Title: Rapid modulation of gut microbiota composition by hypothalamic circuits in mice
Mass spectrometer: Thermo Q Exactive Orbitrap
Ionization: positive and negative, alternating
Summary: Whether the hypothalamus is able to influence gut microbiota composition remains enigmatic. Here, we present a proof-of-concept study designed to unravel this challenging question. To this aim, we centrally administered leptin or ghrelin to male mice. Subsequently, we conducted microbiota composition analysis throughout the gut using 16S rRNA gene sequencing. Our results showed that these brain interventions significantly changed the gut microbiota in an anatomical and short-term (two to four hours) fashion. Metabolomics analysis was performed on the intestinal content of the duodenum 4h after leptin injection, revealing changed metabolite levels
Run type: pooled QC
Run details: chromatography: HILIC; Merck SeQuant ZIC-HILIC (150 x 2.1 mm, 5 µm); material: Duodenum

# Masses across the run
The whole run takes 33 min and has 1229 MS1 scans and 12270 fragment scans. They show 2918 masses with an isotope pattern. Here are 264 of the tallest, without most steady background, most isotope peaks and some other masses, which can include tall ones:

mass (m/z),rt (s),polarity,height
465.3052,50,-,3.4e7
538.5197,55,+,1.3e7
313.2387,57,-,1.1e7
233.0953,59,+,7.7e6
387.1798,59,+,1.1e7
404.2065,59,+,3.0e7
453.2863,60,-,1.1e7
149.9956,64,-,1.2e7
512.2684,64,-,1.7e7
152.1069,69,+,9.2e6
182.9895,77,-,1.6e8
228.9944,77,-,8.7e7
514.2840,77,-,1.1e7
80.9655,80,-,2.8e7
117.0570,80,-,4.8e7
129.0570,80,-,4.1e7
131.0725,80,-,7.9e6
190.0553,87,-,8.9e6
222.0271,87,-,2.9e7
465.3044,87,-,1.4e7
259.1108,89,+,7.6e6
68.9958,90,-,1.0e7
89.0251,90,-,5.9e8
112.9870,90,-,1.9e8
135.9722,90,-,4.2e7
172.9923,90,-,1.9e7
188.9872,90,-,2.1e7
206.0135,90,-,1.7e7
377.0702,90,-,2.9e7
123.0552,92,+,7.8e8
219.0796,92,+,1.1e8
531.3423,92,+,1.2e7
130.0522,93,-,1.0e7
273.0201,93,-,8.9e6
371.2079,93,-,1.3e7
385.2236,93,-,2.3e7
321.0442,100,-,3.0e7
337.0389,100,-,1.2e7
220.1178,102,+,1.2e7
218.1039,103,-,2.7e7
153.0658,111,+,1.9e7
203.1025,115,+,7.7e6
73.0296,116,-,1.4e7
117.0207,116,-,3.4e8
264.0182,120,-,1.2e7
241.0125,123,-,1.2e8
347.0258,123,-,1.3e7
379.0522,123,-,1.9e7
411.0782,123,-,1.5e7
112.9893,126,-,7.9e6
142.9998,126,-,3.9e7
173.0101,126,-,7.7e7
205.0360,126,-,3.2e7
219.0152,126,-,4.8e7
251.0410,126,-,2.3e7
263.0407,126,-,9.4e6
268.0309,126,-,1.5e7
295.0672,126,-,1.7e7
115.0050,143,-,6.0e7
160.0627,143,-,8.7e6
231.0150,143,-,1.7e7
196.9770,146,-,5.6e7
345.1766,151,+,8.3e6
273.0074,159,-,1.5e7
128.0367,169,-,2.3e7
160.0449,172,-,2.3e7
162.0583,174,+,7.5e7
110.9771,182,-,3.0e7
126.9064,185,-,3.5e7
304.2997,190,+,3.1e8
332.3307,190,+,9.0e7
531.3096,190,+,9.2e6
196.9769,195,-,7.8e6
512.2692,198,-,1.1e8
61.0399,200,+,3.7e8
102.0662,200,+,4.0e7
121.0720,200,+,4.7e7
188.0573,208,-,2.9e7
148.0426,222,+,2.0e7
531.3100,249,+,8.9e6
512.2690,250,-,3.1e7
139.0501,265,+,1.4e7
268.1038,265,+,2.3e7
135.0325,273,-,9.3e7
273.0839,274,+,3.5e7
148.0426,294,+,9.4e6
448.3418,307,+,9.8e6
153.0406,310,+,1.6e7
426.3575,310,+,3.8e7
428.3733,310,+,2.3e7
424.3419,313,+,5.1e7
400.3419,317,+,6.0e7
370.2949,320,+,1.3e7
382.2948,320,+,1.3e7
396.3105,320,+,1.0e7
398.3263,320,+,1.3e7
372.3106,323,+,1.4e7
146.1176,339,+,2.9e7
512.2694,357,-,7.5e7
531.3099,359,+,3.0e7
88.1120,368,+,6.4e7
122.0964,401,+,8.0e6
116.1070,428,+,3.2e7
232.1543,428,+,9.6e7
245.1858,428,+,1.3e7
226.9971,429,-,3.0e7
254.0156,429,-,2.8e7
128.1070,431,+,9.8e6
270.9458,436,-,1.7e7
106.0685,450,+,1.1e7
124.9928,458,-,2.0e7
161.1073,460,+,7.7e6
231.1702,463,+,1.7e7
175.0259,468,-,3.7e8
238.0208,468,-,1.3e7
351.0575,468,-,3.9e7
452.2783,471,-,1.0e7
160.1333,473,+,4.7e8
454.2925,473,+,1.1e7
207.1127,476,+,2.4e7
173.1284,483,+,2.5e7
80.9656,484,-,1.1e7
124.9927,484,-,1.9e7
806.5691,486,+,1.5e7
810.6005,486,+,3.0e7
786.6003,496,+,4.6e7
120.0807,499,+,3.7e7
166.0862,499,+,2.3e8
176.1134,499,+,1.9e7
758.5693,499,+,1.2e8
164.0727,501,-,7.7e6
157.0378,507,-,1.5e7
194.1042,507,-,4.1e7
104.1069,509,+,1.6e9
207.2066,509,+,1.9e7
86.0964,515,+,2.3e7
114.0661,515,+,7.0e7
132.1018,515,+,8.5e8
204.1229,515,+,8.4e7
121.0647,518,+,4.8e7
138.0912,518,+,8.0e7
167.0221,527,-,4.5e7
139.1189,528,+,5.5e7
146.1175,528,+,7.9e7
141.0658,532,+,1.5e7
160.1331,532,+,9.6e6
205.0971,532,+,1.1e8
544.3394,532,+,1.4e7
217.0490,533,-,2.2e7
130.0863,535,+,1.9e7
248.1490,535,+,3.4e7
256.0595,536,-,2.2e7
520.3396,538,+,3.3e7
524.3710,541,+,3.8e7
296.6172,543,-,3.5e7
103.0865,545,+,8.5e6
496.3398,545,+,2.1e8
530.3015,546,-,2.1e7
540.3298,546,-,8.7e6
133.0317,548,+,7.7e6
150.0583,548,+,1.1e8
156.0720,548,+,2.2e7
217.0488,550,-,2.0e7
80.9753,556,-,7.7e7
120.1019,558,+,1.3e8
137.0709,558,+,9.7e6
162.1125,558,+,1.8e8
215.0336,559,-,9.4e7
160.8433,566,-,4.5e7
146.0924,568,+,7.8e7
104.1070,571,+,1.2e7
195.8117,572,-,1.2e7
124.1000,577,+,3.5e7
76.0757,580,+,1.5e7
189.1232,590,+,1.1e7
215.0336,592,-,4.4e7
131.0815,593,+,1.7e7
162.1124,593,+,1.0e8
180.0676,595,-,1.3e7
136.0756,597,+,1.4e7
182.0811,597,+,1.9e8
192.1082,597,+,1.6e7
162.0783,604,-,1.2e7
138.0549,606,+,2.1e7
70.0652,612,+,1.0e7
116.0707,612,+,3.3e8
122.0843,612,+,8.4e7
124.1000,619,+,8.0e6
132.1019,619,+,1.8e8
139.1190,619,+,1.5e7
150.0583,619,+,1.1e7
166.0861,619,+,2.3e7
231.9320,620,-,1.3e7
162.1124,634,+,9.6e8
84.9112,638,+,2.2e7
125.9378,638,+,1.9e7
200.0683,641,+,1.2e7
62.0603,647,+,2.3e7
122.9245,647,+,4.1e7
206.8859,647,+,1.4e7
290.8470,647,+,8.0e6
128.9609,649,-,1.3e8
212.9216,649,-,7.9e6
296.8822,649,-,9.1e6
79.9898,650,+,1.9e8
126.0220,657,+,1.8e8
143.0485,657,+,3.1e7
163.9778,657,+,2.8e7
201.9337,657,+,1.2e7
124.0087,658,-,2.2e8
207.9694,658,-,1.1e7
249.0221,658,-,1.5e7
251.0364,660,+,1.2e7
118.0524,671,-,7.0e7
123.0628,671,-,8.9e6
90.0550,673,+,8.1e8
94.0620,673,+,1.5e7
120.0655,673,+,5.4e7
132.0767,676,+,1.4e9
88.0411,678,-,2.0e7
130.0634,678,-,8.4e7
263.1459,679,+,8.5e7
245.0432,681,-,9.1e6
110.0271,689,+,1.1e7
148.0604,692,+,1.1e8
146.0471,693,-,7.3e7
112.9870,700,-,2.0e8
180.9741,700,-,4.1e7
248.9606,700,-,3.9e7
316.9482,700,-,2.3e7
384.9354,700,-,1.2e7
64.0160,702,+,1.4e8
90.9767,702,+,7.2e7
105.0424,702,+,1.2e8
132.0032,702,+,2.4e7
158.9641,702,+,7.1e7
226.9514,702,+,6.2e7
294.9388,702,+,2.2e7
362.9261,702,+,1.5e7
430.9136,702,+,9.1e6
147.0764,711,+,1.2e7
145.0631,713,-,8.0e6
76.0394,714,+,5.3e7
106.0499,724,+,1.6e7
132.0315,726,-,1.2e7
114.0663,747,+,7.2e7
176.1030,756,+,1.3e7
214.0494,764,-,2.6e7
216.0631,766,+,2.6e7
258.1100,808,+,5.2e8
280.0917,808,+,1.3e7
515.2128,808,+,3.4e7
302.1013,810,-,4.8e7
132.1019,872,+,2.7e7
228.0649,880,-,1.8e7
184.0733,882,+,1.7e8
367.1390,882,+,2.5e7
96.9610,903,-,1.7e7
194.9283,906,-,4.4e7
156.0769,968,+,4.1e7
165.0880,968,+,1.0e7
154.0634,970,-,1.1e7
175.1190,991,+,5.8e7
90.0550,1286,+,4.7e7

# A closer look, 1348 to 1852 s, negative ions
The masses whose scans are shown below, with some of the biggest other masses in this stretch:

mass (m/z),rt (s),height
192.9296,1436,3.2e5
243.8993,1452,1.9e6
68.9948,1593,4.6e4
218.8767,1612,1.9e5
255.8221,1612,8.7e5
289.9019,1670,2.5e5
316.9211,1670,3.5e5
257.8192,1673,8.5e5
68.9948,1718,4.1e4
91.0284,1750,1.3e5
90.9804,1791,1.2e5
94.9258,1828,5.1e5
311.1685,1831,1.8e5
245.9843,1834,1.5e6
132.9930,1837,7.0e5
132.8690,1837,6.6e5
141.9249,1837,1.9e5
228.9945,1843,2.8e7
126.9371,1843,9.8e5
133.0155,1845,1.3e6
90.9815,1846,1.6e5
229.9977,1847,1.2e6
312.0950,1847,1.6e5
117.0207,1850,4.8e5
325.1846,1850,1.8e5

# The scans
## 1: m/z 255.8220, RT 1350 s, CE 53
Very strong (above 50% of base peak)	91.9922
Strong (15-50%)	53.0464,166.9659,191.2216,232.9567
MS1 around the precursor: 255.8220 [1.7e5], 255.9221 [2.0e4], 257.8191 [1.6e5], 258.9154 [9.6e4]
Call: Reads as inorganic or metal-containing ion. This scan alone may not settle the call.

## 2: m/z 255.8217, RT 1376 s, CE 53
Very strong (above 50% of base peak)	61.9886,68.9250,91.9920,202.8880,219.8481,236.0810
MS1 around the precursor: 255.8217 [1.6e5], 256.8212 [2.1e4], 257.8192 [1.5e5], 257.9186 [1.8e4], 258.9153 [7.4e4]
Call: Reads as inorganic or metal-containing ion. This scan alone may not settle the call.

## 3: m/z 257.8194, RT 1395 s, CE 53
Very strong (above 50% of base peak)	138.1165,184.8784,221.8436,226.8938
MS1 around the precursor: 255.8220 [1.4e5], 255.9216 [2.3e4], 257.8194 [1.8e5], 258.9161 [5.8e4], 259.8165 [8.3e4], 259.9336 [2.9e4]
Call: Reads as inorganic or metal-containing ion.

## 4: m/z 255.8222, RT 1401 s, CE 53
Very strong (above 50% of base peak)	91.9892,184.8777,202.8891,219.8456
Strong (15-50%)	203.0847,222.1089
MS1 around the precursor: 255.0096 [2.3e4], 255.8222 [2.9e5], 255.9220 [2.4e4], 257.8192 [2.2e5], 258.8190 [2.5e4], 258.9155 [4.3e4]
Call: Reads as inorganic or metal-containing ion.

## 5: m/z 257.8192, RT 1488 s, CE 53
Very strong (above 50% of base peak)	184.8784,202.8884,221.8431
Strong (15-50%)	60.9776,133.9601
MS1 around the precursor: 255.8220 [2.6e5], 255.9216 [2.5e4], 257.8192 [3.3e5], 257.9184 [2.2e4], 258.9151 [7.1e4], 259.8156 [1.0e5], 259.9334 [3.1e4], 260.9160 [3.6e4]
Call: Reads as inorganic or metal-containing ion.

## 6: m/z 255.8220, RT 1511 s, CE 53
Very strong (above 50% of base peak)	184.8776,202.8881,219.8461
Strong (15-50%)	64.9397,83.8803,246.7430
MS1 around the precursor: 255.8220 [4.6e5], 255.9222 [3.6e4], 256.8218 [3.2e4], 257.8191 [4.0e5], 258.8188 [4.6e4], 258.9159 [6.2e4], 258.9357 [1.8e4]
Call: Reads as inorganic or metal-containing ion.

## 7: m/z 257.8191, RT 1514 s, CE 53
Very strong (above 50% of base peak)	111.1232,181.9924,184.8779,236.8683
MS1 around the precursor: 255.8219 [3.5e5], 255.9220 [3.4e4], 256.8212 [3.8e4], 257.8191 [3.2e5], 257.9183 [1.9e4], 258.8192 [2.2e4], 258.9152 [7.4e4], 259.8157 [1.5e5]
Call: Reads as inorganic or metal-containing ion. This scan alone may not settle the call.

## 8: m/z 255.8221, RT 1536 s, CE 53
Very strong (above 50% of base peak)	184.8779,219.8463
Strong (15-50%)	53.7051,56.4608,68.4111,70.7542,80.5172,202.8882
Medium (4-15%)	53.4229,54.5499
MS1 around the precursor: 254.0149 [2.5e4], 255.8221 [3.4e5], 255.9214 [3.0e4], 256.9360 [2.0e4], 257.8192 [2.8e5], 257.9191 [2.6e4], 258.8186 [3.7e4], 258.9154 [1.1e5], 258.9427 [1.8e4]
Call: Reads as inorganic or metal-containing ion.

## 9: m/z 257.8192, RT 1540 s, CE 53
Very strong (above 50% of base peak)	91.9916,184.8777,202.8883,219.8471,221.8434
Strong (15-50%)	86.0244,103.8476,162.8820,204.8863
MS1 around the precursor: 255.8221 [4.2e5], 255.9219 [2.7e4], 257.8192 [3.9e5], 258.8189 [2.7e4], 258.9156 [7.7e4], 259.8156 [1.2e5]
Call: Reads as inorganic or metal-containing ion.

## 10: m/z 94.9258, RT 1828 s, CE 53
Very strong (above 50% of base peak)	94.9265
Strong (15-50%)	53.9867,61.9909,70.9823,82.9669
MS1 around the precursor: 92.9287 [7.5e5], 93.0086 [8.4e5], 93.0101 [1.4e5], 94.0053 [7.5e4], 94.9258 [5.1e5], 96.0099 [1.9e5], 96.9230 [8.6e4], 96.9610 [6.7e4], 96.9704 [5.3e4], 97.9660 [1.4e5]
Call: Reads as inorganic or metal-containing ion.

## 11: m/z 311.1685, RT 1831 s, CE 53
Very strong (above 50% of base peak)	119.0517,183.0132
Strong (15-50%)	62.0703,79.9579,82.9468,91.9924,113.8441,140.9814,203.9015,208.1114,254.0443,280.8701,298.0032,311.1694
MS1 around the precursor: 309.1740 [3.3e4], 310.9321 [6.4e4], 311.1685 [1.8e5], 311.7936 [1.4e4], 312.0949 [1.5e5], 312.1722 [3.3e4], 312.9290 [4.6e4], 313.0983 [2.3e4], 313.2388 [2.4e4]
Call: The ion is C17H27O3S-. This scan alone may not settle the call.

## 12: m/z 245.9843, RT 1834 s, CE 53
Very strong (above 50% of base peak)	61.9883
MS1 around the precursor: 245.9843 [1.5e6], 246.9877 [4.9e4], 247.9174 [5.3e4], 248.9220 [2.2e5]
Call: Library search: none. Ranked ion formulas (unconfirmed): C4H9NO7PS-, score 0.20.

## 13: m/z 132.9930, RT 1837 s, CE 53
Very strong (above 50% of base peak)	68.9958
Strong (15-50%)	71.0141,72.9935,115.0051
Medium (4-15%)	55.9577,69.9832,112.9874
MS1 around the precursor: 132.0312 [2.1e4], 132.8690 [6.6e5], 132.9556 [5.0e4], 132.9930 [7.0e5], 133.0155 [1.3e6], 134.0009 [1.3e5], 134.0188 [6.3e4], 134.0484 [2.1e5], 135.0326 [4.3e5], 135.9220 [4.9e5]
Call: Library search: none. No confident formula. By mass alone: 71.0141 C3H3O2-. The spectrum may be mixed.

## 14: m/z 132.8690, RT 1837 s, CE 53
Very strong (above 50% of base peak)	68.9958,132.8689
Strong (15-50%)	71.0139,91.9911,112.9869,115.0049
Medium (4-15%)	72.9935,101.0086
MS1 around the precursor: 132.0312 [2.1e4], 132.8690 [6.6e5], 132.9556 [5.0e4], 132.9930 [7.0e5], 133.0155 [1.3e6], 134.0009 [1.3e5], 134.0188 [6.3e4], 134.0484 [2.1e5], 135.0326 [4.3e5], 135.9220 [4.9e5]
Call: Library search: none. No confident formula. The spectrum may be mixed.

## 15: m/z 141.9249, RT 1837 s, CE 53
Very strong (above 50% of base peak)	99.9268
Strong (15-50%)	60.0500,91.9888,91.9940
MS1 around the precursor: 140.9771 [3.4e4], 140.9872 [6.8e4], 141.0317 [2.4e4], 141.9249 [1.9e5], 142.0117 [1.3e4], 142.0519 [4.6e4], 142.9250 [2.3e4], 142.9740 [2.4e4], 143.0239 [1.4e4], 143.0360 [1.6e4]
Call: Reads as inorganic or metal-containing ion. This scan alone may not settle the call.

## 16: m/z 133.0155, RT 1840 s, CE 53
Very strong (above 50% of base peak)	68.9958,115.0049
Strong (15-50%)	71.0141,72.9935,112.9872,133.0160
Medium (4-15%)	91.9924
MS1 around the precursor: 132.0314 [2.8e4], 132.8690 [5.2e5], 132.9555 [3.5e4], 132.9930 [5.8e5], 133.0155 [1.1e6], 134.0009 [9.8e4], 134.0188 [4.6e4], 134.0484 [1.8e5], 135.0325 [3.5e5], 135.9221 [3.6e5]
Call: Ion formula probably C5HN4O-. This scan alone may not settle the call. Some main peaks are unassigned, so the spectrum may be mixed. The spectrum may be mixed.

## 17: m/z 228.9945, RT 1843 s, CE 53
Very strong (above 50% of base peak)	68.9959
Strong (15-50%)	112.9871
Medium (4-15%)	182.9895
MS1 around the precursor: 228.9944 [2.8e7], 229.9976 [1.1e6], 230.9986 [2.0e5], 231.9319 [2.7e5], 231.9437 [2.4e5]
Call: The ion is C4H3F6O4-.
Annotated peaks:
- 182.9895 C3HF6O2- loss of CH2O2
- 68.9959 CF3-

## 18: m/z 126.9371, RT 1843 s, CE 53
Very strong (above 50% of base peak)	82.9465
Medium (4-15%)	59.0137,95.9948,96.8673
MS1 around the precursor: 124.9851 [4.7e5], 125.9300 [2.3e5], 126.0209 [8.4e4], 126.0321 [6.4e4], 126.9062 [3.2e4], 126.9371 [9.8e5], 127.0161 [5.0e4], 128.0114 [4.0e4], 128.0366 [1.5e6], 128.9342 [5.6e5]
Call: Reads as inorganic or metal-containing ion.

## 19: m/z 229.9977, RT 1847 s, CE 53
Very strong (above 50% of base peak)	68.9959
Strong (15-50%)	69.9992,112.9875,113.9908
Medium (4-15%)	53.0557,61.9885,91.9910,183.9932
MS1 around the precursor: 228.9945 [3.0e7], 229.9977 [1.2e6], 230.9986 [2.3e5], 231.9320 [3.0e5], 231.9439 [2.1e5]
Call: Ion formula probably C4H3F6O4-. The selected precursor is its M+1 isotope peak.

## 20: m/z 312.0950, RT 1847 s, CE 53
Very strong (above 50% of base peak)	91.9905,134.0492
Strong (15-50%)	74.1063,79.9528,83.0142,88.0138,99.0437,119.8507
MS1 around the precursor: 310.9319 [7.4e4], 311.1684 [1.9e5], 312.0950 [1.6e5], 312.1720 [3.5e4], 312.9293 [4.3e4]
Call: The ion is C11H14N5O6-. This scan alone may not settle the call.
Annotated peaks:
- 134.0492 C7H6N2O-•
- 83.0142 C4H3O2-
Possible structures for C10H13N5O4 [M+HCOO]- (probability):
- Adenosine, Nc1ncnc2c1ncn2C1OC(CO)C(O)C1O, p=0.28
- none of these, p=0.72

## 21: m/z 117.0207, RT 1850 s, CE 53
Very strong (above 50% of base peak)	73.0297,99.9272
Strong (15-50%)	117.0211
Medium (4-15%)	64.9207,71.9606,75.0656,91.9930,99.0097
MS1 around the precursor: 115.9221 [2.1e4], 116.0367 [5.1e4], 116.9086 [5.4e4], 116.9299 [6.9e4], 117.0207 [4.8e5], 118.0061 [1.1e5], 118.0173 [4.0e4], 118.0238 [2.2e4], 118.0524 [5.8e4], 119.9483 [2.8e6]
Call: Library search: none. No confident formula. Losses from the precursor: H2O to 99.0097. By mass alone: 73.0297 C3H5O2-.

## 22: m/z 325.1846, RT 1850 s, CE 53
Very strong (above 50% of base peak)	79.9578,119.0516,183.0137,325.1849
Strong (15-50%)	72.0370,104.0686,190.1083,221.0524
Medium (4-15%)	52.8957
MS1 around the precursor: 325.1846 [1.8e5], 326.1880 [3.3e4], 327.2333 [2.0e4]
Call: Ion formula probably C18H29O3S-. This scan alone may not settle the call.

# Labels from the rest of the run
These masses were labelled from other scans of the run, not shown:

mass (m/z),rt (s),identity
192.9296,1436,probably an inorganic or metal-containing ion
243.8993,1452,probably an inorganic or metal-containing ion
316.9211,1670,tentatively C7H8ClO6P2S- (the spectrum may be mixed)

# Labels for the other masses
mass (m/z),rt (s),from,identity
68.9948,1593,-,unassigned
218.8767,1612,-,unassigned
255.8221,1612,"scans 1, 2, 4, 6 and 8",probably an inorganic or metal-containing ion
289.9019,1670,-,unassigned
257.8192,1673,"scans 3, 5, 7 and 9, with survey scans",probably an isotope peak of 255.8221
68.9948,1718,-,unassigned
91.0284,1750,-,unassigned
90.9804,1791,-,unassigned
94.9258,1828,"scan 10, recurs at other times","probably an inorganic or metal-containing ion (perhaps background, or a peak's tail)"
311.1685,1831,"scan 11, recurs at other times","probably C17H27O3S- (perhaps background, or a peak's tail)"
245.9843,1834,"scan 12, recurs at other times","unassigned (perhaps background, or a peak's tail)"
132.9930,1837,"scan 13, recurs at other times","unassigned (perhaps background, or a peak's tail)"
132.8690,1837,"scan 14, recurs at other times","unassigned (perhaps background, or a peak's tail)"
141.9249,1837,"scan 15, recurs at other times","probably an inorganic or metal-containing ion (perhaps background, or a peak's tail)"
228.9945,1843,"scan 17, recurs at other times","C4H3F6O4- (perhaps background, or a peak's tail)"
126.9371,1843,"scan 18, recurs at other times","probably an inorganic or metal-containing ion (perhaps background, or a peak's tail)"
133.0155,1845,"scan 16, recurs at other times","tentatively C5HN4O- (the spectrum may be mixed) (perhaps background, or a peak's tail)"
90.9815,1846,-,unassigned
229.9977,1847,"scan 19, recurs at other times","perhaps an isotope peak of C4H3F6O4- (perhaps background, or a peak's tail)"
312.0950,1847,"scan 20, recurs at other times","probably C11H14N5O6- (perhaps background, or a peak's tail)"
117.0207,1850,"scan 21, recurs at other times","unassigned (perhaps background, or a peak's tail)"
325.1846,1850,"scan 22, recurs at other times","tentatively C18H29O3S- (perhaps background, or a peak's tail)"